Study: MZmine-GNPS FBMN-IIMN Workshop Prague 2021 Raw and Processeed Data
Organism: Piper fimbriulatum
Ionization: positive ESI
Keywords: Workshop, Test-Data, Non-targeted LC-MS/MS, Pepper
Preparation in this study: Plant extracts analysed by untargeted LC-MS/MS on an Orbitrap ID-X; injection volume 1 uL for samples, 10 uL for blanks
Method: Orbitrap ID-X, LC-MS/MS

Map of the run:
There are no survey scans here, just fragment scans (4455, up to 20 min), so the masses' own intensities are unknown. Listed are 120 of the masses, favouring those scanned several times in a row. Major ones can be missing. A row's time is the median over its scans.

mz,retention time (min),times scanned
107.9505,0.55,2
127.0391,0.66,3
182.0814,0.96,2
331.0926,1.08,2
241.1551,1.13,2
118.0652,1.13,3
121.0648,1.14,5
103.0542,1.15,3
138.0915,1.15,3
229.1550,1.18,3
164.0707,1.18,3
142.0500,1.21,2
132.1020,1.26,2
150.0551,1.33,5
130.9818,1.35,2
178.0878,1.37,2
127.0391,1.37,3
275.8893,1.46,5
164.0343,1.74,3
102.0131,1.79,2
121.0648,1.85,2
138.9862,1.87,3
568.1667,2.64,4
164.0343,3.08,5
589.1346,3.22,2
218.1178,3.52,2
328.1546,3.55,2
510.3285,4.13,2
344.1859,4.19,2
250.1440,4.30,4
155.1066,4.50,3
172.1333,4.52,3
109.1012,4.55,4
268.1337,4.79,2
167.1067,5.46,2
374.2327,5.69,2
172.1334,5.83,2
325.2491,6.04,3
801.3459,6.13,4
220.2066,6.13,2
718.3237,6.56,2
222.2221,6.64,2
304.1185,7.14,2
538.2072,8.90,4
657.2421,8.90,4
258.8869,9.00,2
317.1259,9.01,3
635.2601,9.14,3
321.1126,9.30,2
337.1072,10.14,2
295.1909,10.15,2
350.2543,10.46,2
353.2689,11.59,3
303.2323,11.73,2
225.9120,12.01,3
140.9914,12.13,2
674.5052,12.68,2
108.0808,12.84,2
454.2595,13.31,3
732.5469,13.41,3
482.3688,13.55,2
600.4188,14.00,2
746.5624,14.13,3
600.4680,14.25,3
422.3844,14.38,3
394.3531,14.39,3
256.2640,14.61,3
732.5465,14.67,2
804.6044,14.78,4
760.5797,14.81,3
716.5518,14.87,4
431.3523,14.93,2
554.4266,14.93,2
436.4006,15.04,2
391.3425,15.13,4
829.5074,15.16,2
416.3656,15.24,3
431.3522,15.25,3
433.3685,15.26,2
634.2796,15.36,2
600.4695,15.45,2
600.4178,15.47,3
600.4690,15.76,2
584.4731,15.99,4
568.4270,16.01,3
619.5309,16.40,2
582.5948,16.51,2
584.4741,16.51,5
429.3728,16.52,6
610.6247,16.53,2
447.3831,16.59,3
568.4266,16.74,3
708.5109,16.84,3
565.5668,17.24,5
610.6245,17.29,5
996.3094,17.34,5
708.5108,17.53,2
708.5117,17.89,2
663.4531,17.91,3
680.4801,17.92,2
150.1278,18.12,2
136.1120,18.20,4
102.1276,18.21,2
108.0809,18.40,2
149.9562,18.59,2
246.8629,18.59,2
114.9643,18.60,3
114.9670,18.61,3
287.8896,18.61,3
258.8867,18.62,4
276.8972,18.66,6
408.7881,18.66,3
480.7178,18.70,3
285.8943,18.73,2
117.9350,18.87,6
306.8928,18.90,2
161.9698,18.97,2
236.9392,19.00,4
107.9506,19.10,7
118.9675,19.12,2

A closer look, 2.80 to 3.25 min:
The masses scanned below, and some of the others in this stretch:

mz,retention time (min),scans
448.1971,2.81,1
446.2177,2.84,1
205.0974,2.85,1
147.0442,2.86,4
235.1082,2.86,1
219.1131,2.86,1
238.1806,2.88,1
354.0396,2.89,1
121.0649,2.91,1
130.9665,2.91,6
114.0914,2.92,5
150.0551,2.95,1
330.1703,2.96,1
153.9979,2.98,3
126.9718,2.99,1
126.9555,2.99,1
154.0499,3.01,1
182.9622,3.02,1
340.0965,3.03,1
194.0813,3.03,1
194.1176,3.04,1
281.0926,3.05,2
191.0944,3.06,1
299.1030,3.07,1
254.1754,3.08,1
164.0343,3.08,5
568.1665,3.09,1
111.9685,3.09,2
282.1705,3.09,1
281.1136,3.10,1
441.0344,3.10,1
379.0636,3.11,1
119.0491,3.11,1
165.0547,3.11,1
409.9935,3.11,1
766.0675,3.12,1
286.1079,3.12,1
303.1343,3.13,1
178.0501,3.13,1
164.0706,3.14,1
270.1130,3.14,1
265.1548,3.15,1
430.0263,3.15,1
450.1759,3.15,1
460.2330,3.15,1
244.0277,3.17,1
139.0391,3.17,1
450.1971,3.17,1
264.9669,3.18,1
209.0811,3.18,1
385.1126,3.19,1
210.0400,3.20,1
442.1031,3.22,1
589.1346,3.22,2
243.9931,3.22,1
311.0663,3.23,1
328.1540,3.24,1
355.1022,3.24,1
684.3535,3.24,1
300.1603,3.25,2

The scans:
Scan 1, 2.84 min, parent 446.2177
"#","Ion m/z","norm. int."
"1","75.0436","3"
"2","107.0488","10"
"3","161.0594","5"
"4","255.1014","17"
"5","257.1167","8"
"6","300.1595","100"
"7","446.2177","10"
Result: Tentative composition C24H32NO7+. Estimated probability 0.82.
Assigned peaks: 446.2177 precursor | 300.1595 C18H22NO3+ | 257.1167 C16H17O3+ | 255.1014 C16H15O3+ | 161.0594 C10H9O2+ | 107.0488 C7H7O+

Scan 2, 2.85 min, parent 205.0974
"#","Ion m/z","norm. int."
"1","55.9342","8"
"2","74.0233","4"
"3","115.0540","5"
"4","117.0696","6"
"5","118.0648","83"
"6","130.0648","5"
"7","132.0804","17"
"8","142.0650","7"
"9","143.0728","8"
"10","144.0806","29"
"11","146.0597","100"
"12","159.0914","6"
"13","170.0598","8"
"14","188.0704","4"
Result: Putatively Tryptophan (C11H12N2O2, [M+H]+): NC(Cc1c[nH]c2ccccc12)C(=O)O. Compound class: Indoles and derivatives.
Assigned peaks: 188.0704 C11H10NO2+ loss of NH3 | 170.0598 C11H8NO+ loss of H2O + NH3 | 159.0914 C10H11N2+ tryptophan immonium | 146.0597 C9H8NO+ loss of C2H5NO | 144.0806 C10H10N+ loss of CH3NO2 | 142.0650 C10H8N+ loss of CH5NO2 | 132.0804 C9H10N+ from *Cc1c[nH]c2ccccc12 | 130.0648 C9H8N+ indolylmethyl (quinolinium) | 118.0648 C8H8N+ from *c1c[nH]c2ccccc12 | 117.0696 C9H9+ loss of C2H4N2O2 | 115.0540 C9H7+ loss of C2H6N2O2 | 74.0233 C2H4NO2+

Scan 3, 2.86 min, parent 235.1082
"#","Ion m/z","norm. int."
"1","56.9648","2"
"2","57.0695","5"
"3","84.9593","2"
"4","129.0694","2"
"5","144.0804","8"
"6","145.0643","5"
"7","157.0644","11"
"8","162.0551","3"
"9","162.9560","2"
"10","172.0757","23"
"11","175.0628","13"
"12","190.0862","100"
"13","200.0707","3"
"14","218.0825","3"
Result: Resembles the [M+H]+ spectrum of a known compound (NC(=O)CN1CC(c2ccccc2)CC1=O, m/z 219.1128); the precursor differs by +O. That gives C12H14N2O3 ([M+H]+). The formula is firmer than the structure.
Assigned peaks: 190.0862 C11H12NO2+ loss of CH3NO | 172.0757 C11H10NO+ loss of CH5NO2 | 157.0644 C11H9O+ loss of CH6N2O2 | 145.0643 C10H9O+ loss of C2H6N2O2 | 129.0694 C10H9+

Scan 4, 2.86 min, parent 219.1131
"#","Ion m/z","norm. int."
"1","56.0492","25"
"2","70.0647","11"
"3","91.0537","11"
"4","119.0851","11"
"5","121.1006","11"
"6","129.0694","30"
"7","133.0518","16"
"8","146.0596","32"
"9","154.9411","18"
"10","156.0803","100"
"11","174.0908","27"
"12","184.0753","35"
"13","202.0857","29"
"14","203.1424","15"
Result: Formula only (level 4): C12H14N2O2, [M+H]+.
Assigned peaks: 202.0857 C12H12NO2+ loss of NH3 | 184.0753 C12H10NO+ loss of H2O + NH3 | 174.0908 C11H12NO+ loss of CH3NO | 156.0803 C11H10N+ loss of CH5NO2 | 146.0596 C9H8NO+ loss of C3H7NO | 133.0518 C8H7NO+• | 129.0694 C10H9+ loss of C2H6N2O2 | 121.1006 C9H13+ loss of C3H2N2O2 | 119.0851 C9H11+ | 91.0537 C7H7+ | 70.0647 C4H8N+ | 56.0492 C3H6N+

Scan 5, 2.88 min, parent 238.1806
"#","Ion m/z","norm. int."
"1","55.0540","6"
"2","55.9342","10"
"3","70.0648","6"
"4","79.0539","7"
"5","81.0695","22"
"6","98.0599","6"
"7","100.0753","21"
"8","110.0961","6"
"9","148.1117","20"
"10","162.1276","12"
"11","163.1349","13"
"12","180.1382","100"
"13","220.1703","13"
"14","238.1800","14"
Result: Ion formula C14H24NO2+; adduct and structure open. Estimated probability 0.99.
Assigned peaks: 238.1800 precursor | 180.1382 C11H18NO+ loss of C3H6O | 163.1349 C11H17N+• | 162.1276 C11H16N+ loss of C3H8O2 | 148.1117 C10H14N+ loss of C4H10O2 | 110.0961 C7H12N+ | 100.0753 C5H10NO+ | 98.0599 C5H8NO+ | 81.0695 C6H9+ | 79.0539 C6H7+ | 70.0648 C4H8N+ | 55.0540 C4H7+

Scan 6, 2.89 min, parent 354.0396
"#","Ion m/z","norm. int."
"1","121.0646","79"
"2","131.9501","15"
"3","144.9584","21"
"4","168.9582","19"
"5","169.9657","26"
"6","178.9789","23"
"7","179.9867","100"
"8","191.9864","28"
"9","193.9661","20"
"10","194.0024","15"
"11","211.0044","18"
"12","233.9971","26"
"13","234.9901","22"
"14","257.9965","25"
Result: Precursor loses C6H10O5 to 191.9864. Formula candidates: C13H12N3O7S+ 0.73. The first would be C13H11N3O7S as [M+H]+. If C13H12N3O7S+: fragments: 234.9901 C7H7O7S+, 169.9657 C4N3O3S+, 144.9584 C4HO4S+, 121.0646 C8H9O+. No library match.

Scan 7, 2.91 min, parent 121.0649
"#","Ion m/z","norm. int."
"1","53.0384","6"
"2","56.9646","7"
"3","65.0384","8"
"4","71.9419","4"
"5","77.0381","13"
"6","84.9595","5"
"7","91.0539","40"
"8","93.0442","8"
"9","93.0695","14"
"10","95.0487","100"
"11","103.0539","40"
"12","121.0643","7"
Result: Ion formula C8H9O+; adduct and structure open. Estimated probability 1.00.
Assigned peaks: 121.0643 precursor | 103.0539 C8H7+ loss of H2O | 95.0487 C6H7O+ loss of C2H2 | 93.0695 C7H9+ loss of CO | 91.0539 C7H7+ loss of CH2O | 77.0381 C6H5+ loss of C2H4O | 65.0384 C5H5+ loss of C3H4O | 53.0384 C4H5+ loss of C4H4O

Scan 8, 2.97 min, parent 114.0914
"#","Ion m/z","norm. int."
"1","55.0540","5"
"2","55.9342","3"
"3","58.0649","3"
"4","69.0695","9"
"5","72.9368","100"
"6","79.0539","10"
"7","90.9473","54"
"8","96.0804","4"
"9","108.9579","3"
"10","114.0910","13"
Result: Tentative composition C6H12NO+. Much of the strong signal is not assigned to this ion.

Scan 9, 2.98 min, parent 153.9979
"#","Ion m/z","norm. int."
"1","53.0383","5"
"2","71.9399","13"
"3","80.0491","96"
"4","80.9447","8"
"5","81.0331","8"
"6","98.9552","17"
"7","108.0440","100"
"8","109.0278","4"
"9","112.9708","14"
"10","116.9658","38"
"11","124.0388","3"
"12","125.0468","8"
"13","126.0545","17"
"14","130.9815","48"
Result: Reads as inorganic or metal-containing ion. Estimated probability 0.80.

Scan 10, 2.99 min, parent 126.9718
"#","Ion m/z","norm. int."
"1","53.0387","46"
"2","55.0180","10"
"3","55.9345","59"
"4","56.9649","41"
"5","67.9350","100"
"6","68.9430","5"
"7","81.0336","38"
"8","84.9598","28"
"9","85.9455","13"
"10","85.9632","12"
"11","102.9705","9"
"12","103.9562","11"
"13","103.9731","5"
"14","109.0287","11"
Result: Reads as inorganic or metal-containing ion. Estimated probability 0.80.

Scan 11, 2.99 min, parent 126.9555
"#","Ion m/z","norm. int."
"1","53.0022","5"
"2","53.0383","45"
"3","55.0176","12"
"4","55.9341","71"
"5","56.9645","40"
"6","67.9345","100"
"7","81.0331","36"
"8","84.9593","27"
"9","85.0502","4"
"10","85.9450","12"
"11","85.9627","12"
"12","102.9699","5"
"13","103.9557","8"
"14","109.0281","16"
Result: Reads as inorganic or metal-containing ion. Estimated probability 0.80.

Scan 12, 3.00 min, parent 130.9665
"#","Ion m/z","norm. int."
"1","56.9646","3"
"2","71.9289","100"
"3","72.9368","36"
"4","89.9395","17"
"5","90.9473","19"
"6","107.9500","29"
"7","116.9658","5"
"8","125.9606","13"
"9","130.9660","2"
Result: Reads as inorganic or metal-containing ion. Estimated probability 0.80.

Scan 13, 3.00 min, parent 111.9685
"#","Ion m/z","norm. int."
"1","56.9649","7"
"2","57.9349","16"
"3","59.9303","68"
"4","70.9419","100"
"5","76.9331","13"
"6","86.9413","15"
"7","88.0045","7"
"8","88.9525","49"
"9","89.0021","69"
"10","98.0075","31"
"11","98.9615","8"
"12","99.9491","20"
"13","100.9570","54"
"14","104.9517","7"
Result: Reads as inorganic or metal-containing ion. Estimated probability 0.80.

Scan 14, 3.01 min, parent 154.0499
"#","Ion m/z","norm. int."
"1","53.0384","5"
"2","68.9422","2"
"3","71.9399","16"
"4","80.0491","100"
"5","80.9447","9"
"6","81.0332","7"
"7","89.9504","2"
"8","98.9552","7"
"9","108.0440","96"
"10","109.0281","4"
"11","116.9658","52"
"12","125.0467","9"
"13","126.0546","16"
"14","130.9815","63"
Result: Likely formula C7H7NO3 ([M+H]+, ion C7H8NO3+). Estimated probability 0.89.
Assigned peaks: 126.0546 C6H8NO2+ loss of CO | 109.0281 C6H5O2+ loss of CH3NO | 108.0440 C6H6NO+ loss of CH2O2 | 81.0332 C5H5O+ loss of C2H3NO2 | 80.0491 C5H6N+ loss of C2H2O3 | 53.0384 C4H5+
Possible structures for C7H7NO3 [M+H]+ (probability): N-(3,4-dihydroxyphenyl)formamide, O=CNc1ccc(O)c(O)c1 0.18 | N-(2,3-dihydroxyphenyl)formamide, O=CNc1cccc(O)c1O 0.03 | not listed 0.79

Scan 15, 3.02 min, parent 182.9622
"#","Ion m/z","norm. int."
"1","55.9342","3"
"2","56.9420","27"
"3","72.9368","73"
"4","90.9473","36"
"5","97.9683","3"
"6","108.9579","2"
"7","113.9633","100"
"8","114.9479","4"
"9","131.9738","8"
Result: Reads as inorganic or metal-containing ion. Estimated probability 0.80.

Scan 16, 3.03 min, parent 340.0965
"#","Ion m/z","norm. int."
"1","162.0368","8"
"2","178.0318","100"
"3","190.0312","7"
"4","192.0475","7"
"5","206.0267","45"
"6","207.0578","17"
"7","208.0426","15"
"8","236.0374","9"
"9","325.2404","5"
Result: Tentative composition C14H18N3O5S+. Estimated probability 0.86.
Assigned peaks: 236.0374 C11H10NO3S+ | 208.0426 C10H10NO2S+ | 207.0578 C10H11N2OS+ | 206.0267 C10H8NO2S+ | 192.0475 C10H10NOS+ | 190.0312 C10H8NOS+ | 178.0318 C9H8NOS+ | 162.0368 C9H8NS+

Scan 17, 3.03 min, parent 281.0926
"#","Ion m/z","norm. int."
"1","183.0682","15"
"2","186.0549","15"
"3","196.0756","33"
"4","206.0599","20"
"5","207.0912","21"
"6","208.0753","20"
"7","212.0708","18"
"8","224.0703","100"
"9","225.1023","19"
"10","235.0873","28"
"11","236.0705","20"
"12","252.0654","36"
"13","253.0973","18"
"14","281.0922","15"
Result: Tentative composition C16H13N2O3+. Estimated probability 0.83.
Assigned peaks: 281.0922 precursor | 253.0973 C15H13N2O2+ loss of CO | 252.0654 C15H10NO3+ loss of CH3N | 236.0705 C15H10NO2+ loss of CH3NO | 225.1023 C14H13N2O+ loss of C2O2 | 224.0703 C14H10NO2+ loss of C2H3NO | 212.0708 C13H10NO2+ loss of C3H3NO | 208.0753 C14H10NO+ loss of C2H3NO2 | 207.0912 C14H11N2+ loss of C2H2O3 | 206.0599 C14H8NO+ loss of C2H5NO2 | 196.0756 C13H10NO+ loss of C3H3NO2 | 186.0549 C11H8NO2+ loss of C5H5NO | 183.0682 C12H9NO+•

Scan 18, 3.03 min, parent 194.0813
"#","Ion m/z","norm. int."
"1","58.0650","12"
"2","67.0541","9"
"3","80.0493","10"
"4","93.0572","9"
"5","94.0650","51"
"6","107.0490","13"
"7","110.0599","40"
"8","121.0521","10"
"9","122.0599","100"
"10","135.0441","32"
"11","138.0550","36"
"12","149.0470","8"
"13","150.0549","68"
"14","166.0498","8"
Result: Ion formula C10H12NO3+; adduct and structure open. Estimated probability 0.99.
Assigned peaks: 166.0498 C8H8NO3+ loss of C2H4 | 150.0549 C8H8NO2+ loss of C2H4O | 138.0550 C7H8NO2+ loss of C3H4O | 135.0441 C8H7O2+ loss of C2H5NO | 122.0599 C7H8NO+ loss of C3H4O2 | 110.0599 C6H8NO+ loss of C4H4O2 | 107.0490 C7H7O+ loss of C3H5NO2 | 94.0650 C6H8N+ | 80.0493 C5H6N+ | 67.0541 C5H7+ | 58.0650 C3H8N+

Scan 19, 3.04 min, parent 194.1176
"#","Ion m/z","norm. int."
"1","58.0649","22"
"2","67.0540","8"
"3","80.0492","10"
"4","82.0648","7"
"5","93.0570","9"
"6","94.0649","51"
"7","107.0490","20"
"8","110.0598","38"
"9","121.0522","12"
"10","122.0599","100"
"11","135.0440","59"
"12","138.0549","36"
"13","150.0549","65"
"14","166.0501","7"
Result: Likely formula C11H15NO2 ([M+H]+, ion C11H16NO2+). Estimated probability 0.74.
Assigned peaks: 150.0549 C8H8NO2+ loss of C3H8 | 138.0549 C7H8NO2+ loss of C4H8 | 135.0440 C8H7O2+ loss of C3H9N | 122.0599 C7H8NO+ loss of C4H8O | 121.0522 C7H7NO+• | 110.0598 C6H8NO+ loss of C5H8O | 107.0490 C7H7O+ loss of C4H9NO | 94.0649 C6H8N+ | 82.0648 C5H8N+ | 80.0492 C5H6N+ | 67.0540 C5H7+ | 58.0649 C3H8N+

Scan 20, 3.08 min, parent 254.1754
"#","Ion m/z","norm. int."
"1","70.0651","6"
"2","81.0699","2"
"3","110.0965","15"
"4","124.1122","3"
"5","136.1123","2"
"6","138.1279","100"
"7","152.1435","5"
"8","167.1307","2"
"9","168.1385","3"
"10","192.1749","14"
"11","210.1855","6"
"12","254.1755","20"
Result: Ion formula C14H24NO3+; adduct and structure open. Estimated probability 0.97.
Assigned peaks: 254.1755 precursor | 210.1855 C13H24NO+ loss of CO2 | 192.1749 C13H22N+ loss of CH2O3 | 152.1435 C10H18N+ | 138.1279 C9H16N+ | 110.0965 C7H12N+ | 70.0651 C4H8N+

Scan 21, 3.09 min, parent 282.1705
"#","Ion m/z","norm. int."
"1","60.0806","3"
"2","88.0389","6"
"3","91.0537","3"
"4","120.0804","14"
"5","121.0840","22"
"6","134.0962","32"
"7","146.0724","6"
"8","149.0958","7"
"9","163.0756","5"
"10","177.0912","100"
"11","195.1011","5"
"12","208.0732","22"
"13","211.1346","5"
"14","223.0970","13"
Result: Tentative composition C15H24NO4+. Estimated probability 0.88.
Assigned peaks: 208.0732 C11H12O4+• | 195.1011 C11H15O3+ loss of C4H9NO | 177.0912 C11H13O2+ | 163.0756 C10H11O2+ | 149.0958 C10H13O+ | 134.0962 C9H12N+ | 120.0804 C8H10N+ | 88.0389 C3H6NO2+

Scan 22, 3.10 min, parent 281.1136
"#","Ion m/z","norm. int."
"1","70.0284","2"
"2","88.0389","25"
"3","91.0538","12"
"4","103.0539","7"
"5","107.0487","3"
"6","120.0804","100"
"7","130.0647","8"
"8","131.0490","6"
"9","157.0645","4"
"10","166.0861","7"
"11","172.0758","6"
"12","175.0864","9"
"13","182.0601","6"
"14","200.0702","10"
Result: Asp-Phe, C13H16N2O5, [M+H]+, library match (level 2). SMILES C(Cc1ccccc1)(N=C(O)C(N)CC(=O)O)C(=O)O.
Assigned peaks: 200.0702 C12H10NO2+ | 182.0601 C12H8NO+ | 175.0864 C10H11N2O+ | 172.0758 C11H10NO+ | 166.0861 C9H12NO2+ | 157.0645 C11H9O+ | 131.0490 C9H7O+ | 130.0647 C9H8N+ | 120.0804 C8H10N+ phenylalanine immonium | 107.0487 C7H7O+ | 103.0539 C8H7+ | 91.0538 C7H7+ benzyl/tropylium | 88.0389 C3H6NO2+ | 70.0284 C3H4NO+

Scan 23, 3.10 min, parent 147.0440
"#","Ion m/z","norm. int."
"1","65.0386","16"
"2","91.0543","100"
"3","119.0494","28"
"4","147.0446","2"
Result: Ion formula C9H7O2+; adduct and structure open. Estimated probability 1.00.
Assigned peaks: 147.0446 precursor | 119.0494 C8H7O+ loss of CO | 91.0543 C7H7+ loss of C2O2 | 65.0386 C5H5+ loss of C4H2O2

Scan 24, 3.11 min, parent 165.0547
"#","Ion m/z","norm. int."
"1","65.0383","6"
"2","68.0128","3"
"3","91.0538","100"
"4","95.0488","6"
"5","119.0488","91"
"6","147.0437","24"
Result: Ion formula C9H9O3+; adduct and structure open. Estimated probability 1.00. Class: Cinnamic acids and derivatives.
Assigned peaks: 147.0437 C9H7O2+ loss of H2O | 119.0488 C8H7O+ loss of CH2O2 | 95.0488 C6H7O+ loss of C3H2O2 | 91.0538 C7H7+ loss of C2H2O3 | 65.0383 C5H5+

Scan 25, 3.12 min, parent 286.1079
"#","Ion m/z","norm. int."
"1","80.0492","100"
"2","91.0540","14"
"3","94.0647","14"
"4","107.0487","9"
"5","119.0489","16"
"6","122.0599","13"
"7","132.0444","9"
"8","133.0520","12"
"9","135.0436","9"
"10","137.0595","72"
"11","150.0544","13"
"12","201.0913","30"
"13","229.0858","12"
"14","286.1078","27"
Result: Tentative composition C16H16NO4+. Estimated probability 0.59.
Assigned peaks: 286.1078 precursor | 229.0858 C14H13O3+ loss of C2H3NO | 201.0913 C13H13O2+ loss of C3H3NO2 | 150.0544 C8H8NO2+ | 137.0595 C8H9O2+ | 135.0436 C8H7O2+ | 133.0520 C8H7NO+• | 132.0444 C8H6NO+ | 122.0599 C7H8NO+ | 119.0489 C8H7O+ | 107.0487 C7H7O+ | 94.0647 C6H8N+ | 91.0540 C7H7+ | 80.0492 C5H6N+

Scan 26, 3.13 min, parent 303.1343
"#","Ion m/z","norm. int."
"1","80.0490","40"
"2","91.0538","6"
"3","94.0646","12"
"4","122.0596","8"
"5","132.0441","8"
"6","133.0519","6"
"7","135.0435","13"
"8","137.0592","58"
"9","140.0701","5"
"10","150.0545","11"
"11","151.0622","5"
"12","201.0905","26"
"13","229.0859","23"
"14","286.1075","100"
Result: Ion formula C16H19N2O4+; adduct and structure open. Estimated probability 0.96.
Assigned peaks: 286.1075 C16H16NO4+ loss of NH3 | 229.0859 C14H13O3+ loss of C2H6N2O | 201.0905 C13H13O2+ | 150.0545 C8H8NO2+ | 140.0701 C7H10NO2+ | 137.0592 C8H9O2+ | 135.0435 C8H7O2+ | 132.0441 C8H6NO+ | 122.0596 C7H8NO+ | 94.0646 C6H8N+ | 91.0538 C7H7+ | 80.0490 C5H6N+

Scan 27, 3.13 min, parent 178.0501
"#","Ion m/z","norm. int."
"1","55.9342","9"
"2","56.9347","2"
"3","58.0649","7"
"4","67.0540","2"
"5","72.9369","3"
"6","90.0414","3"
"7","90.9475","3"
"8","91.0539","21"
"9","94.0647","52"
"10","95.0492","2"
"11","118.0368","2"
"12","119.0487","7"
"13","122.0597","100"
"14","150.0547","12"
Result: Ion formula C9H8NO3+; adduct and structure open. Estimated probability 1.00.
Assigned peaks: 150.0547 C8H8NO2+ loss of CO | 122.0597 C7H8NO+ loss of C2O2 | 119.0487 C8H7O+ loss of CHNO2 | 94.0647 C6H8N+ loss of C3O3 | 91.0539 C7H7+ loss of C2HNO3

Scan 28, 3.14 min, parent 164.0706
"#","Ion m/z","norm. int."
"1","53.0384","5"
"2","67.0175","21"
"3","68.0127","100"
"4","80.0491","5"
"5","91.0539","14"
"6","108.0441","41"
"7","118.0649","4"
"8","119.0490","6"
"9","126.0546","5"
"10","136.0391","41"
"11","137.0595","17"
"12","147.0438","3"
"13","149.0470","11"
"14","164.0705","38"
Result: Ion formula C9H10NO2+; adduct and structure open. Estimated probability 0.98.
Assigned peaks: 164.0705 precursor | 149.0470 C8H7NO2+• | 137.0595 C8H9O2+ loss of HCN | 136.0391 C7H6NO2+ loss of C2H4 | 126.0546 C6H8NO2+ loss of C3H2 | 119.0490 C8H7O+ loss of CH3NO | 108.0441 C6H6NO+ loss of C3H4O | 91.0539 C7H7+ loss of C2H3NO2 | 80.0491 C5H6N+ loss of C4H4O2 | 68.0127 C3H2NO+ loss of C6H8O | 67.0175 C4H3O+ loss of C5H7NO | 53.0384 C4H5+

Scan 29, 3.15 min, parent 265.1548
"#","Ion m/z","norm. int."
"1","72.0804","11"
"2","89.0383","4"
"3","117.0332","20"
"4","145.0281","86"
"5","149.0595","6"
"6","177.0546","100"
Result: Level 2: Feruloylputrescine | C14H20N2O3 | [M+H]+ | COc1cc(C=CC(=O)NCCCCN)ccc1O.
Assigned peaks: 177.0546 C10H9O3+ feruloyl acylium | 149.0595 C9H9O2+ from *C=Cc1ccc(O)c(OC)c1 | 145.0281 C9H5O2+ | 117.0332 C8H5O+ | 89.0383 C7H5+ | 72.0804 C4H10N+ from *CCCCN

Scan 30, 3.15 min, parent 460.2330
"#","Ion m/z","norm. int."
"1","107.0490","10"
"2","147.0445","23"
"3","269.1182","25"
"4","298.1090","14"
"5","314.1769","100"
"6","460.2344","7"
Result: Ion formula C25H34NO7+; adduct and structure open. This scan alone may not settle the call.

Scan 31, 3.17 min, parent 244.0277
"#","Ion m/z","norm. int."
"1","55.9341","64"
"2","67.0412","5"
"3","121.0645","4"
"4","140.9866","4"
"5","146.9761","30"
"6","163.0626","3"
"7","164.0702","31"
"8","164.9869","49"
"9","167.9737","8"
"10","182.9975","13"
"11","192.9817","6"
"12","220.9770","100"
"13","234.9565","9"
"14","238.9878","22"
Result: Reads as inorganic or metal-containing ion. Estimated probability 0.65.

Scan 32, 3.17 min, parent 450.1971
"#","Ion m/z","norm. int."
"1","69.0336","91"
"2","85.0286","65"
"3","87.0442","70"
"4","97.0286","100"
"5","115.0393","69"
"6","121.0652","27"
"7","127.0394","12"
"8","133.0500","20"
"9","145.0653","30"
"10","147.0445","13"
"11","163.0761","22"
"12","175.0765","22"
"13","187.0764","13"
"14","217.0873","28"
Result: Ion formula C19H32NO11+; adduct and structure open. Estimated probability 1.00. Class: Phenols.
Assigned peaks: 217.0873 C16H11N+• | 147.0445 C9H7O2+ | 145.0653 C10H9O+ | 133.0500 C5H9O4+ | 127.0394 C6H7O3+ | 121.0652 C8H9O+ | 115.0393 C5H7O3+ | 97.0286 C5H5O2+ | 87.0442 C4H7O2+ | 85.0286 C4H5O2+ | 69.0336 C4H5O+

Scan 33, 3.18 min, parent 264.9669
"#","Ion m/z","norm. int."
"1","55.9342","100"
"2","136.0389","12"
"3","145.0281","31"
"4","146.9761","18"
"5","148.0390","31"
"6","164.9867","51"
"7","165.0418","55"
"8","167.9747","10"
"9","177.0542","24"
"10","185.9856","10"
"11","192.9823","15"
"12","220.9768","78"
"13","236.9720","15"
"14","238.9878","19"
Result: Precursor loses CO to 236.9720, CO2 to 220.9768. No formula scored well. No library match.

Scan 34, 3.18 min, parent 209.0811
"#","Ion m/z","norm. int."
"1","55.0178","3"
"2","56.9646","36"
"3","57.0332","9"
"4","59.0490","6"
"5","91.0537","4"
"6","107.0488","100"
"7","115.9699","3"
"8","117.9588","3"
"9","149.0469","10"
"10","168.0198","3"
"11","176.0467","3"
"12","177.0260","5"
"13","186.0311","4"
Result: Ion formula C11H13O4+; adduct and structure open. Possibly formed in the source. Estimated probability 0.98.
Assigned peaks: 107.0488 C7H7O+ | 91.0537 C7H7+ | 59.0490 C3H7O+ | 57.0332 C3H5O+

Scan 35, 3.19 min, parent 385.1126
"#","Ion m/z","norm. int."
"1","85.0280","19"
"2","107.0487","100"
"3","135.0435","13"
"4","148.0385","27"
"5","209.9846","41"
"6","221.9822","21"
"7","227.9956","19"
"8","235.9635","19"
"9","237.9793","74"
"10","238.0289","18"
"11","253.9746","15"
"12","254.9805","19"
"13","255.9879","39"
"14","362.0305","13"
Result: By mass alone: 107.0487 C7H7O+, 85.0280 C4H5O2+. No formula scored well. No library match.

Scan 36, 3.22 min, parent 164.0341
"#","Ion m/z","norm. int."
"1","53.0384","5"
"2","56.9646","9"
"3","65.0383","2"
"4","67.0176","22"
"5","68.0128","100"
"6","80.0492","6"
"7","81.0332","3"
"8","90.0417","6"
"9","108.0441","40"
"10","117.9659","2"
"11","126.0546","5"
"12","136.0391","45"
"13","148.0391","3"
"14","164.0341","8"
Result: Ion formula C8H6NO3+; adduct and structure open. Estimated probability 1.00.
Assigned peaks: 164.0341 precursor | 136.0391 C7H6NO2+ loss of CO | 108.0441 C6H6NO+ loss of C2O2 | 80.0492 C5H6N+ loss of C3O3 | 68.0128 C3H2NO+ loss of C5H4O2 | 67.0176 C4H3O+ loss of C4H3NO2

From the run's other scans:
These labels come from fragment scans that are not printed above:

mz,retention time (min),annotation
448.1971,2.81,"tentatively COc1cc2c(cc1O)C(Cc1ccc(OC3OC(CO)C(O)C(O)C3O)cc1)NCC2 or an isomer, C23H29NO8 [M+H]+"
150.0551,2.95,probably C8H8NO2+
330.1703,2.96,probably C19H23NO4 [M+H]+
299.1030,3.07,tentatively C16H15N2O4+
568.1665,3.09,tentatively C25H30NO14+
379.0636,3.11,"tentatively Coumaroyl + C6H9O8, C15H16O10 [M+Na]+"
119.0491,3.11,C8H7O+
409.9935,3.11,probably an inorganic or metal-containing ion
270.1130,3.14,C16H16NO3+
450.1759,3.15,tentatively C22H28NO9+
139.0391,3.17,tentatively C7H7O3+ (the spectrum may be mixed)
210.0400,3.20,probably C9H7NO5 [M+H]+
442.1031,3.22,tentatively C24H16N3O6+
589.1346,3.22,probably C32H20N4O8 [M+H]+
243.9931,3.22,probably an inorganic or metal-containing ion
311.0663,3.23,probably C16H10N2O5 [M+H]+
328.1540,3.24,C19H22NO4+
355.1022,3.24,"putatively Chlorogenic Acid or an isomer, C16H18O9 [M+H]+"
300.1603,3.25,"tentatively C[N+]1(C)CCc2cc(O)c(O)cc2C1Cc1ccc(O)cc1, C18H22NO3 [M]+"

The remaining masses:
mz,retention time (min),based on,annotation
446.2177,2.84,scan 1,tentatively C24H32NO7+
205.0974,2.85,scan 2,"putatively Tryptophan, C11H12N2O2 [M+H]+"
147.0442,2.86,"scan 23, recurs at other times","C9H7O2+ (perhaps background, or a peak's tail)"
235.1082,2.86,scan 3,probably C12H14N2O3 [M+H]+
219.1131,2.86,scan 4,probably C12H14N2O2 [M+H]+
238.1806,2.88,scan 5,C14H24NO2+
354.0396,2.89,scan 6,unknown
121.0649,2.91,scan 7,C8H9O+
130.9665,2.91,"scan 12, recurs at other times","probably an inorganic or metal-containing ion (perhaps background, or a peak's tail)"
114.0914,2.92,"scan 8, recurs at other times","tentatively C6H12NO+ (the spectrum may be mixed) (perhaps background, or a peak's tail)"
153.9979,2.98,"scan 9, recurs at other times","probably an inorganic or metal-containing ion (perhaps background, or a peak's tail)"
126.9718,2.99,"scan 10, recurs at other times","probably an inorganic or metal-containing ion (perhaps background, or a peak's tail)"
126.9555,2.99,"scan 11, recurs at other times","probably an inorganic or metal-containing ion (perhaps background, or a peak's tail)"
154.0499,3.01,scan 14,probably C7H7NO3 [M+H]+
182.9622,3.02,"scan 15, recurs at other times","probably an inorganic or metal-containing ion (perhaps background, or a peak's tail)"
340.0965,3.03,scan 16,tentatively C14H18N3O5S+
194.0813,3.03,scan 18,C10H12NO3+
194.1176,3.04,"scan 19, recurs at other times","probably C11H15NO2 [M+H]+ (perhaps background, or a peak's tail)"
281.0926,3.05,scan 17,tentatively C16H13N2O3+
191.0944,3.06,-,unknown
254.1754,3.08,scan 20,C14H24NO3+
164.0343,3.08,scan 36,C8H6NO3+
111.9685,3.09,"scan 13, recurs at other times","probably an inorganic or metal-containing ion (perhaps background, or a peak's tail)"
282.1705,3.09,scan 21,tentatively C15H24NO4+
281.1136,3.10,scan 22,"putatively Asp-Phe, C13H16N2O5 [M+H]+"
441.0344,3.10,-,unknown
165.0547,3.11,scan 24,C9H9O3+
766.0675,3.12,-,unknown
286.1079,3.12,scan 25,tentatively C16H16NO4+
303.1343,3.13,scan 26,C16H19N2O4+
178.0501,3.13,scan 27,C9H8NO3+
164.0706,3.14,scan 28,C9H10NO2+
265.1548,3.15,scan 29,"putatively Feruloylputrescine, C14H20N2O3 [M+H]+"
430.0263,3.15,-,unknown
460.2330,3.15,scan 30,probably C25H34NO7+
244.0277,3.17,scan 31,probably an inorganic or metal-containing ion
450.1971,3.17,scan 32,C19H32NO11+
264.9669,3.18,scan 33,unknown
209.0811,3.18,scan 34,C11H13O4+
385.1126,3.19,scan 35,unknown
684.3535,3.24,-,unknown